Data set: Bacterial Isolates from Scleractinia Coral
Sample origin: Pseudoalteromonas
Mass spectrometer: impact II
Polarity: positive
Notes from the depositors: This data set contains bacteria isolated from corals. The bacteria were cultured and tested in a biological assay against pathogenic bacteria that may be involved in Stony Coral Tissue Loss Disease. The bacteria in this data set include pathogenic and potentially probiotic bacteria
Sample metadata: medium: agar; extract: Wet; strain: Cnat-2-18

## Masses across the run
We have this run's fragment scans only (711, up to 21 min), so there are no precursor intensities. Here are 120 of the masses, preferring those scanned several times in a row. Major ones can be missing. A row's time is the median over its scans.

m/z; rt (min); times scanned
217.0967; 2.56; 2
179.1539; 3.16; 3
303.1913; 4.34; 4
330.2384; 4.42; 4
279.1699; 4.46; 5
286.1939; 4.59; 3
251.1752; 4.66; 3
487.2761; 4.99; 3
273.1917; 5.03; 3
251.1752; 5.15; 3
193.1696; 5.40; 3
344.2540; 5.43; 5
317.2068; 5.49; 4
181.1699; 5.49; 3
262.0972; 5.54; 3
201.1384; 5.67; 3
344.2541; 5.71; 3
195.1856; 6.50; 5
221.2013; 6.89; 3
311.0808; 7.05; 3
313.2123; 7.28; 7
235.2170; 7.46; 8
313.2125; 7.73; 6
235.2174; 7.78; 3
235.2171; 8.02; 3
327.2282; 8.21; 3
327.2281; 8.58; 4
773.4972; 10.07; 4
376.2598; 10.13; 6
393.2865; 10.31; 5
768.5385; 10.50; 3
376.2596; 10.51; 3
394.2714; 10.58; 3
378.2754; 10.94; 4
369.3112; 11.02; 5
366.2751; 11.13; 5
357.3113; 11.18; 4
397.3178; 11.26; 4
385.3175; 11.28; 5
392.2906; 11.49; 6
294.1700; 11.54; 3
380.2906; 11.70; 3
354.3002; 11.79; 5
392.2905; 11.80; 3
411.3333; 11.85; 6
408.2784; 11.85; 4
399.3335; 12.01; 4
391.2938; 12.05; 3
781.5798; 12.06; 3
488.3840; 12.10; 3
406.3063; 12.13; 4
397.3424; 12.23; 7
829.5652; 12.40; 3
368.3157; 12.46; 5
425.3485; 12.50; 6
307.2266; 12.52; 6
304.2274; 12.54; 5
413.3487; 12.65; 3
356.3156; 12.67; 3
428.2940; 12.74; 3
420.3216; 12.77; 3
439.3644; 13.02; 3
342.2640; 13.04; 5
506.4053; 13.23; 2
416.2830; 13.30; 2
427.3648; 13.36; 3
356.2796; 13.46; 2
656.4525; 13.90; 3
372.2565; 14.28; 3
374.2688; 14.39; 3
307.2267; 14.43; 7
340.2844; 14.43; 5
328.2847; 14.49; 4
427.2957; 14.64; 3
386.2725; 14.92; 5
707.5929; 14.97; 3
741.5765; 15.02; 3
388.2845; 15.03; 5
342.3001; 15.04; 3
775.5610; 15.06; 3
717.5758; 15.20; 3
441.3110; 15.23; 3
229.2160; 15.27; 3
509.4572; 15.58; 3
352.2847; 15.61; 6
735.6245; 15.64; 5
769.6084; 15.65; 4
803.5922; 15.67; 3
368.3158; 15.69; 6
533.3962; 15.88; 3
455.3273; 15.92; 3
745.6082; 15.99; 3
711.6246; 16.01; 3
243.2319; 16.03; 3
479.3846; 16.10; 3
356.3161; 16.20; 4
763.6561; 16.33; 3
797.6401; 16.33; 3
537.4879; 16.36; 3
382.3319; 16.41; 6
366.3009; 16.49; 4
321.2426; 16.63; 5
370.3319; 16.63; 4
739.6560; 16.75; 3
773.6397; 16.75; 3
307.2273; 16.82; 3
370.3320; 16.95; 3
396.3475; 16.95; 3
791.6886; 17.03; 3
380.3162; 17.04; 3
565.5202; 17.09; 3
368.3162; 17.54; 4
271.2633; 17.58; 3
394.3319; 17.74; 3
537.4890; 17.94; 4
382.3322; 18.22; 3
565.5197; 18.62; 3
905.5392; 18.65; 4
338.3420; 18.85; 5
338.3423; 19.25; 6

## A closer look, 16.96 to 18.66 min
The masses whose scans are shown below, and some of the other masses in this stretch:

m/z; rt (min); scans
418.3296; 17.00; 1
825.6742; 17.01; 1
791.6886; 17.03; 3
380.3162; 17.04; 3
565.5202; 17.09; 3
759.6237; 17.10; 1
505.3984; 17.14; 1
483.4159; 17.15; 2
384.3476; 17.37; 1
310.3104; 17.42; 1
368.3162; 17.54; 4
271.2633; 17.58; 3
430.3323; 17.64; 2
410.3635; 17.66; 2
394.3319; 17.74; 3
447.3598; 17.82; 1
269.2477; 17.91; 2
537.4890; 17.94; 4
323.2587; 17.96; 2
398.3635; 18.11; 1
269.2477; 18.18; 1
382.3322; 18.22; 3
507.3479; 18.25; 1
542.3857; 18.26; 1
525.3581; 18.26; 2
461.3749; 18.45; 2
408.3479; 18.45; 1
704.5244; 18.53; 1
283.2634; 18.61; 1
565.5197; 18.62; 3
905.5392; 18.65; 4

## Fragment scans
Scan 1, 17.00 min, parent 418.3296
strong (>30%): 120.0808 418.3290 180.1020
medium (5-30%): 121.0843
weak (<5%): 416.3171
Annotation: Probably FA 18:1 amide of leucine, C24H45NO3, as [M+Na]+. This ion alone may not settle the call. Estimated probability 0.77.
Annotated peaks: 120.0808: C8H10N+; 180.1020: C10H14NO2+; 418.3290: C24H45NNaO3+ precursor

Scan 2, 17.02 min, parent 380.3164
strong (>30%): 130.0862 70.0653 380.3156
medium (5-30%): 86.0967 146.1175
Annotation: Ion C23H42NO3+, likely [M+H]+ of C23H41NO3; structure open. Estimated probability 0.95. Class: Carboxylic acids and derivatives.
Annotated peaks: 70.0653: C4H8N+; 86.0967: C5H12N+; 130.0862: C6H12NO2+; 146.1175: C7H16NO2+; 380.3156: C23H42NO3+ precursor

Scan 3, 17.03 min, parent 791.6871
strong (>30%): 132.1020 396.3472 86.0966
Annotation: Comes out with scan 1, and together they fit one molecule, C24H45NO3, as [M+Na]+ there and [2M+H]+ here. The ion is then C48H91N2O6+.
Annotated peaks: 86.0966: C5H12N+; 132.1020: C6H14NO2+; 396.3472: C24H46NO3+

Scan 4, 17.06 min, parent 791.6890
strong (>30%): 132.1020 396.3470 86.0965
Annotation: Elutes with scan 1, and together they fit one molecule, C24H45NO3, as [M+Na]+ there and [2M+H]+ here. So this ion is probably C48H91N2O6+.
Annotated peaks: 86.0965: C5H12N+; 132.1020: C6H14NO2+; 396.3470: C24H46NO3+

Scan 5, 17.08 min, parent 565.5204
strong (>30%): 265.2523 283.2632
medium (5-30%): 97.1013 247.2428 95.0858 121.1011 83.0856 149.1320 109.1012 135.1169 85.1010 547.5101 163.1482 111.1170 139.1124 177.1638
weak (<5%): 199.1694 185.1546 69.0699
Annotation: Level 3: related to DG 36:2, with -C3H4O (-56.0262 Da). Likely C36H68O4, observed as [M+H]+. The link is tentative.
Annotated peaks: 69.0699: C5H9+; 83.0856: C6H11+; 85.1010: C6H13+; 95.0858: C7H11+; 97.1013: C7H13+; 109.1012: C8H13+; 111.1170: C8H15+; 121.1011: C9H13+; 135.1169: C10H15+; 139.1124: C9H15O+; 149.1320: C11H17+; 163.1482: C12H19+; 177.1638: C13H21+; 199.1694: C12H23O2+; 247.2428: C18H31+; 265.2523: C18H33O+; 283.2632: C18H35O2+; 547.5101: C36H67O3+ (loss of H2O)

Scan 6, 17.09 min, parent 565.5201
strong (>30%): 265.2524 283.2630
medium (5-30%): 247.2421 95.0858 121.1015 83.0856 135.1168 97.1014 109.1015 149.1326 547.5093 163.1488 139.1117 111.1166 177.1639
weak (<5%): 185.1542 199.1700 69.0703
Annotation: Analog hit: DG 36:2 | [M+H]+ | delta -56.0262 | -C3H4O. So [M+H]+ of C36H68O4. The scaffold is a hypothesis.
Annotated peaks: 69.0703: C5H9+; 83.0856: C6H11+; 95.0858: C7H11+; 97.1014: C7H13+; 109.1015: C8H13+; 111.1166: C8H15+; 121.1015: C9H13+; 135.1168: C10H15+; 139.1117: C9H15O+; 149.1326: C11H17+; 163.1488: C12H19+; 177.1639: C13H21+; 199.1700: C12H23O2+; 247.2421: C18H31+; 265.2524: C18H33O+; 283.2630: C18H35O2+; 547.5093: C36H67O3+ (loss of H2O)

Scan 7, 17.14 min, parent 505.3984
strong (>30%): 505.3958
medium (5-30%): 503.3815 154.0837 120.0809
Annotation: Ion C28H54N2NaO4+, likely [M+Na]+ of C28H54N2O4; structure open. Estimated probability 0.90. Class: Carboxylic acids and derivatives. This ion alone may not settle the call.
Annotated peaks: 120.0809: C8H10N+; 154.0837: C6H13NNaO2+; 505.3958: C28H54N2NaO4+ precursor

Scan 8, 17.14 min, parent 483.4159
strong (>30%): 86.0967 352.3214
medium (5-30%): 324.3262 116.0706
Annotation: Comes out with scan 7, and together they fit one molecule, C28H54N2O4, as [M+Na]+ there and [M+H]+ here. So this ion is probably C28H55N2O4+.
Annotated peaks: 86.0967: C5H12N+; 116.0706: C5H10NO2+; 324.3262: C21H42NO+; 352.3214: C22H42NO2+

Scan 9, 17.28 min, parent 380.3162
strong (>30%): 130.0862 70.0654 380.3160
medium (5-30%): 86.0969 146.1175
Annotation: Ion C23H42NO3+, likely [M+H]+ of C23H41NO3; structure open. Estimated probability 0.96. Class: Carboxylic acids and derivatives.
Annotated peaks: 70.0654: C4H8N+; 86.0969: C5H12N+; 130.0862: C6H12NO2+; 146.1175: C7H16NO2+; 380.3160: C23H42NO3+ precursor

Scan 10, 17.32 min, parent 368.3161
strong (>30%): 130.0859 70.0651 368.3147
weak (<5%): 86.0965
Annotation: Tentatively methyl (2S)-1-hexadecanoylpyrrolidine-2-carboxylate, CCCCCCCCCCCCCCCC(=O)N1CCCC1C(=O)OC or a related isomer (C22H41NO3, [M+H]+). Estimated probability 0.51.
Annotated peaks: 70.0651: C4H8N+; 86.0965: C5H12N+; 130.0859: C6H12NO2+; 368.3147: C22H42NO3+ precursor
Chance of each structure for C22H41NO3 [M+H]+: methyl (2S)-1-hexadecanoylpyrrolidine-2-carboxylate, CCCCCCCCCCCCCCCC(=O)N1CCCC1C(=O)OC, p=0.42; not listed, p=0.58

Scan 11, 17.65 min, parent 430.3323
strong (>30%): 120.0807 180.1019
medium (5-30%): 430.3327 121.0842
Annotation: The ion is C27H44NO3+. Estimated probability 1.00.
Annotated peaks: 120.0807: C8H10N+; 180.1019: C10H14NO2+; 430.3327: C27H44NO3+ precursor

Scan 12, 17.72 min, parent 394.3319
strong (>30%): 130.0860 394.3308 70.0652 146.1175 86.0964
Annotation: Ion C24H44NO3+, likely [M+H]+ of C24H43NO3; structure open. Estimated probability 0.85.
Annotated peaks: 70.0652: C4H8N+; 86.0964: C5H12N+; 130.0860: C6H12NO2+; 146.1175: C7H16NO2+; 394.3308: C24H44NO3+ precursor
Chance of each structure for C24H43NO3 [M+H]+: methyl (2S)-1-octadec-9-enoylpyrrolidine-2-carboxylate, CCCCCCCCC=CCCCCCCCC(=O)N1CCCC1C(=O)OC, p=0.42; not listed, p=0.58

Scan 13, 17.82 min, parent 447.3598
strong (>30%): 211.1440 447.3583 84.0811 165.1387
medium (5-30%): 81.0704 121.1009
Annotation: Ion formula probably C27H47N2O3+. Estimated probability 0.86.
Annotated peaks: 81.0704: C6H9+; 84.0811: C5H10N+; 121.1009: C9H13+; 165.1387: C10H17N2+; 211.1440: C11H19N2O2+; 447.3583: C27H47N2O3+ precursor

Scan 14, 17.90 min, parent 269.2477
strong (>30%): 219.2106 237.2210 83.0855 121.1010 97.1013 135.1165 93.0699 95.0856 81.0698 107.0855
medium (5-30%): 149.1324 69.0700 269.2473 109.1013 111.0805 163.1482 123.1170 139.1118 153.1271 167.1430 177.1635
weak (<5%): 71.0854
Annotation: The ion is C17H33O2+. Estimated probability 1.00. Class: Fatty Acyls. May be an in-source fragment.
Annotated peaks: 69.0700: C5H9+; 71.0854: C5H11+; 81.0698: C6H9+; 83.0855: C6H11+; 93.0699: C7H9+; 95.0856: C7H11+; 97.1013: C7H13+; 107.0855: C8H11+; 109.1013: C8H13+; 111.0805: C7H11O+; 121.1010: C9H13+; 123.1170: C9H15+; 135.1165: C10H15+; 139.1118: C9H15O+; 153.1271: C10H17O+; 167.1430: C11H19O+; 219.2106: C16H27+; 237.2210: C16H29O+ (loss of CH4O); 269.2473: C17H33O2+ precursor

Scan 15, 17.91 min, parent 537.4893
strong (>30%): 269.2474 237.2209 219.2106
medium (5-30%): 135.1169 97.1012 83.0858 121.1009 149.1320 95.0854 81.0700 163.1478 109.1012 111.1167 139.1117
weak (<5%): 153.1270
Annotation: The ion is C34H65O4+. Estimated probability 0.99. Class: Fatty Acyls.
Annotated peaks: 81.0700: C6H9+; 83.0858: C6H11+; 95.0854: C7H11+; 97.1012: C7H13+; 109.1012: C8H13+; 111.1167: C8H15+; 121.1009: C9H13+; 135.1169: C10H15+; 139.1117: C9H15O+; 149.1320: C11H17+; 153.1270: C10H17O+; 163.1478: C12H19+; 219.2106: C16H27+; 237.2209: C16H29O+; 269.2474: C17H33O2+

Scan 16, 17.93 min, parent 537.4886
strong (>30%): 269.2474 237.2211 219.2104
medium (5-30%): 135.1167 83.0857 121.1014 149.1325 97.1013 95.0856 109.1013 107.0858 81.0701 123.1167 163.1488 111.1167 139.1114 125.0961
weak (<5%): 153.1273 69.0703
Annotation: The ion is C34H65O4+. Estimated probability 0.99. Class: Fatty Acyls.
Annotated peaks: 69.0703: C5H9+; 81.0701: C6H9+; 83.0857: C6H11+; 95.0856: C7H11+; 97.1013: C7H13+; 107.0858: C8H11+; 109.1013: C8H13+; 111.1167: C8H15+; 121.1014: C9H13+; 123.1167: C9H15+; 125.0961: C8H13O+; 135.1167: C10H15+; 139.1114: C9H15O+; 149.1325: C11H17+; 153.1273: C10H17O+; 163.1488: C12H19+; 219.2104: C16H27+; 237.2211: C16H29O+; 269.2474: C17H33O2+

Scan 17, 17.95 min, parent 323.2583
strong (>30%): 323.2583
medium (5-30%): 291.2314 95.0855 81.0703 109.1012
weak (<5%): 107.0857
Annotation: The ion is C20H35O3+. Estimated probability 0.99.
Annotated peaks: 81.0703: C6H9+; 95.0855: C7H11+; 107.0857: C8H11+; 109.1012: C8H13+; 291.2314: C19H31O2+ (loss of CH4O); 323.2583: C20H35O3+ precursor

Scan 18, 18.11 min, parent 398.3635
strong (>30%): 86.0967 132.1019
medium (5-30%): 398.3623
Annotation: Tentatively 4-methyl-2-(octadecanoylamino)pentanoic acid, CCCCCCCCCCCCCCCCCC(=O)NC(CC(C)C)C(=O)O or a related isomer (C24H47NO3, [M+H]+). Estimated probability 0.53. Class: Carboxylic acids and derivatives.
Annotated peaks: 86.0967: C5H12N+; 132.1019: C6H14NO2+; 398.3623: C24H48NO3+ precursor
Chance of each structure for C24H47NO3 [M+H]+: 4-methyl-2-(octadecanoylamino)pentanoic acid, CCCCCCCCCCCCCCCCCC(=O)NC(CC(C)C)C(=O)O, p=0.24; 2-(octadecanoylamino)hexanoic acid, CCCCCCCCCCCCCCCCCC(=O)NC(CCCC)C(=O)O, p=0.13; 3-methyl-2-(octadecanoylamino)pentanoic acid, CCCCCCCCCCCCCCCCCC(=O)NC(C(=O)O)C(C)CC, p=0.09; not listed, p=0.54

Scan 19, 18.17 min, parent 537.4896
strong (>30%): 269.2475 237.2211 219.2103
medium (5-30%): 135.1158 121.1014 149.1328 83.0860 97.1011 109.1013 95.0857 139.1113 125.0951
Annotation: The ion is C34H65O4+. Estimated probability 0.99. Class: Fatty Acyls.
Annotated peaks: 83.0860: C6H11+; 95.0857: C7H11+; 97.1011: C7H13+; 109.1013: C8H13+; 121.1014: C9H13+; 125.0951: C8H13O+; 139.1113: C9H15O+; 149.1328: C11H17+; 219.2103: C16H27+; 237.2211: C16H29O+; 269.2475: C17H33O2+

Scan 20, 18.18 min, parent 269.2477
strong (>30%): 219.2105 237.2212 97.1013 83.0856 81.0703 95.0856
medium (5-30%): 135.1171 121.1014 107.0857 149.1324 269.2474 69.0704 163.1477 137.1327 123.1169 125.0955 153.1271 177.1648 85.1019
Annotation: The ion is C17H33O2+. Estimated probability 1.00. Class: Fatty Acyls. May be an in-source fragment.
Annotated peaks: 69.0704: C5H9+; 81.0703: C6H9+; 83.0856: C6H11+; 85.1019: C6H13+; 95.0856: C7H11+; 97.1013: C7H13+; 107.0857: C8H11+; 121.1014: C9H13+; 123.1169: C9H15+; 125.0955: C8H13O+; 135.1171: C10H15+; 137.1327: C10H17+; 153.1271: C10H17O+; 219.2105: C16H27+; 237.2212: C16H29O+ (loss of CH4O); 269.2474: C17H33O2+ precursor

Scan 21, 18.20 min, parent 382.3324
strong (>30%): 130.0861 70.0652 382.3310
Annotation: Ion C23H44NO3+, likely [M+H]+ of C23H43NO3; structure open. Estimated probability 0.97.
Annotated peaks: 70.0652: C4H8N+; 130.0861: C6H12NO2+; 382.3310: C23H44NO3+ precursor

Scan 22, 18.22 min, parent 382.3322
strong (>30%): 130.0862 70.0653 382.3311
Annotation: Ion C23H44NO3+, likely [M+H]+ of C23H43NO3; structure open. Estimated probability 0.97.
Annotated peaks: 70.0653: C4H8N+; 130.0862: C6H12NO2+; 382.3311: C23H44NO3+ precursor

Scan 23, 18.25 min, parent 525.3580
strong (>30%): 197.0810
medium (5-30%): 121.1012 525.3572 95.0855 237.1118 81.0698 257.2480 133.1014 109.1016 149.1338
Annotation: Ion formula probably C33H49O5+. This ion alone may not settle the call. Estimated probability 0.80.
Annotated peaks: 81.0698: C6H9+; 95.0855: C7H11+; 109.1016: C8H13+; 121.1012: C9H13+; 133.1014: C10H13+; 197.0810: C10H13O4+; 237.1118: C13H17O4+; 257.2480: C16H33O2+; 525.3572: C33H49O5+ precursor

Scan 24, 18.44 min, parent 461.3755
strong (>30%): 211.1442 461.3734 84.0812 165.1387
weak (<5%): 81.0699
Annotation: The ion is C28H49N2O3+. Estimated probability 0.96.
Annotated peaks: 81.0699: C6H9+; 84.0812: C5H10N+; 165.1387: C10H17N2+; 211.1442: C11H19N2O2+; 461.3734: C28H49N2O3+ precursor

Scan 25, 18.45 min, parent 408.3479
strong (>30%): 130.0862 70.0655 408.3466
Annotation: Ion formula probably C25H46NO3+. Estimated probability 0.90.
Annotated peaks: 70.0655: C4H8N+; 130.0862: C6H12NO2+; 408.3466: C25H46NO3+ precursor

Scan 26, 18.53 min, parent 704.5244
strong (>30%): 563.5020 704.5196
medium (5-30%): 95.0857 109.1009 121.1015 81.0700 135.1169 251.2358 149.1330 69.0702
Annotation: [M+H]+ of PE 33:1, C38H74NO8P (rule-based lipid annotation).
Annotated peaks: 69.0702: C5H9+; 81.0700: C6H9+; 95.0857: C7H11+; 109.1009: C8H13+; 121.1015: C9H13+; 135.1169: C10H15+; 149.1330: C11H17+; 251.2358: C17H31O+; 563.5020: C36H67O4+; 704.5196: C38H75NO8P+ precursor

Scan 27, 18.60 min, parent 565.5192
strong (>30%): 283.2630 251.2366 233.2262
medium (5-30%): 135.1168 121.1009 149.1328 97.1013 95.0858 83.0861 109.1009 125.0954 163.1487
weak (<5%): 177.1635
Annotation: The ion is C36H69O4+. Estimated probability 1.00. Class: Fatty Acyls.
Annotated peaks: 83.0861: C6H11+; 95.0858: C7H11+; 97.1013: C7H13+; 109.1009: C8H13+; 121.1009: C9H13+; 125.0954: C8H13O+; 135.1168: C10H15+; 149.1328: C11H17+; 163.1487: C12H19+; 177.1635: C13H21+; 233.2262: C17H29+; 251.2366: C17H31O+; 283.2630: C18H35O2+

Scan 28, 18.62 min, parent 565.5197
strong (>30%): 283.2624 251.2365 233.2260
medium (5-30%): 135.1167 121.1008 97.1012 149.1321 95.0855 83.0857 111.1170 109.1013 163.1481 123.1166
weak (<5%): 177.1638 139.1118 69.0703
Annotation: The ion is C36H69O4+. Estimated probability 1.00. Class: Fatty Acyls.
Annotated peaks: 69.0703: C5H9+; 83.0857: C6H11+; 95.0855: C7H11+; 97.1012: C7H13+; 109.1013: C8H13+; 111.1170: C8H15+; 121.1008: C9H13+; 123.1166: C9H15+; 135.1167: C10H15+; 139.1118: C9H15O+; 149.1321: C11H17+; 163.1481: C12H19+; 177.1638: C13H21+; 233.2260: C17H29+; 251.2365: C17H31O+; 283.2624: C18H35O2+

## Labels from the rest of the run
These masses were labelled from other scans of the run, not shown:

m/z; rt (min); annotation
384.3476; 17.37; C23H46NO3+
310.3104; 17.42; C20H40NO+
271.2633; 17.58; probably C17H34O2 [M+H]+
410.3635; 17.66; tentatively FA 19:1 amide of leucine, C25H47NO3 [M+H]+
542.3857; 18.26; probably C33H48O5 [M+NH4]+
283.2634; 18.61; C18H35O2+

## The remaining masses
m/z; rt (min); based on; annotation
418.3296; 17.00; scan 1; likely FA 18:1 amide of leucine, C24H45NO3 [M+Na]+
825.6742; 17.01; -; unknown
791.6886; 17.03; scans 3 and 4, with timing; probably [2M+H]+ of the molecule that gives 418.3296 (likely FA 18:1 amide of leucine)
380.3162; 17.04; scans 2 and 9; probably C23H41NO3 [M+H]+
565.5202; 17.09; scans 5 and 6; probably C36H68O4 [M+H]+
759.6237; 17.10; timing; probably [2M+H]+ of the molecule that gives 380.3162 (C23H41NO3)
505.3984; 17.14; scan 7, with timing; probably [M+Na]+ of the molecule that gives 483.4159 (C28H54N2O4)
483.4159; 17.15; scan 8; probably C28H54N2O4 [M+H]+
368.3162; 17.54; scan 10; tentatively methyl (2S)-1-hexadecanoylpyrrolidine-2-carboxylate or an isomer, C22H41NO3 [M+H]+
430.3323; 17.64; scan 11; C27H44NO3+
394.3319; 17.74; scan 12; probably C24H43NO3 [M+H]+
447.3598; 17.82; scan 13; tentatively C27H47N2O3+
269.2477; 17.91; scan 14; C17H33O2+
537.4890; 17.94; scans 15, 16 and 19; C34H65O4+
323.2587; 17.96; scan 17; C20H35O3+
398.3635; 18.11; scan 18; tentatively 4-methyl-2-(octadecanoylamino)pentanoic acid or an isomer, C24H47NO3 [M+H]+
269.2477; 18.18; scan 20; C17H33O2+
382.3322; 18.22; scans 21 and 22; probably C23H43NO3 [M+H]+
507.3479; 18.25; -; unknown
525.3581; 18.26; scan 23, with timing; probably [M+H]+ of the molecule that gives 542.3857 (C33H48O5)
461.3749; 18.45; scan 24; C28H49N2O3+
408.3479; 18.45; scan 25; tentatively C25H46NO3+
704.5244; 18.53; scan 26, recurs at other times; PE 33:1, C38H74NO8P [M+H]+ (perhaps background, or a peak's tail)
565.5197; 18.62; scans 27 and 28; C36H69O4+
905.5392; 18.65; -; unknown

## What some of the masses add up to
- At 17.00 min, 2 masses probably come from one molecule, likely FA 18:1 amide of leucine (C24H45NO3): 418.3296 [M+Na]+ and 791.6886 [2M+H]+.
- At 17.04 min, 2 masses probably come from one molecule, C23H41NO3: 380.3162 [M+H]+ and 759.6237 [2M+H]+.
- At 17.15 min, 2 masses probably come from one molecule, C28H54N2O4: 483.4159 [M+H]+ and 505.3984 [M+Na]+.
- At 18.26 min, 2 masses probably come from one molecule, C33H48O5: 542.3857 [M+NH4]+ and 525.3581 [M+H]+.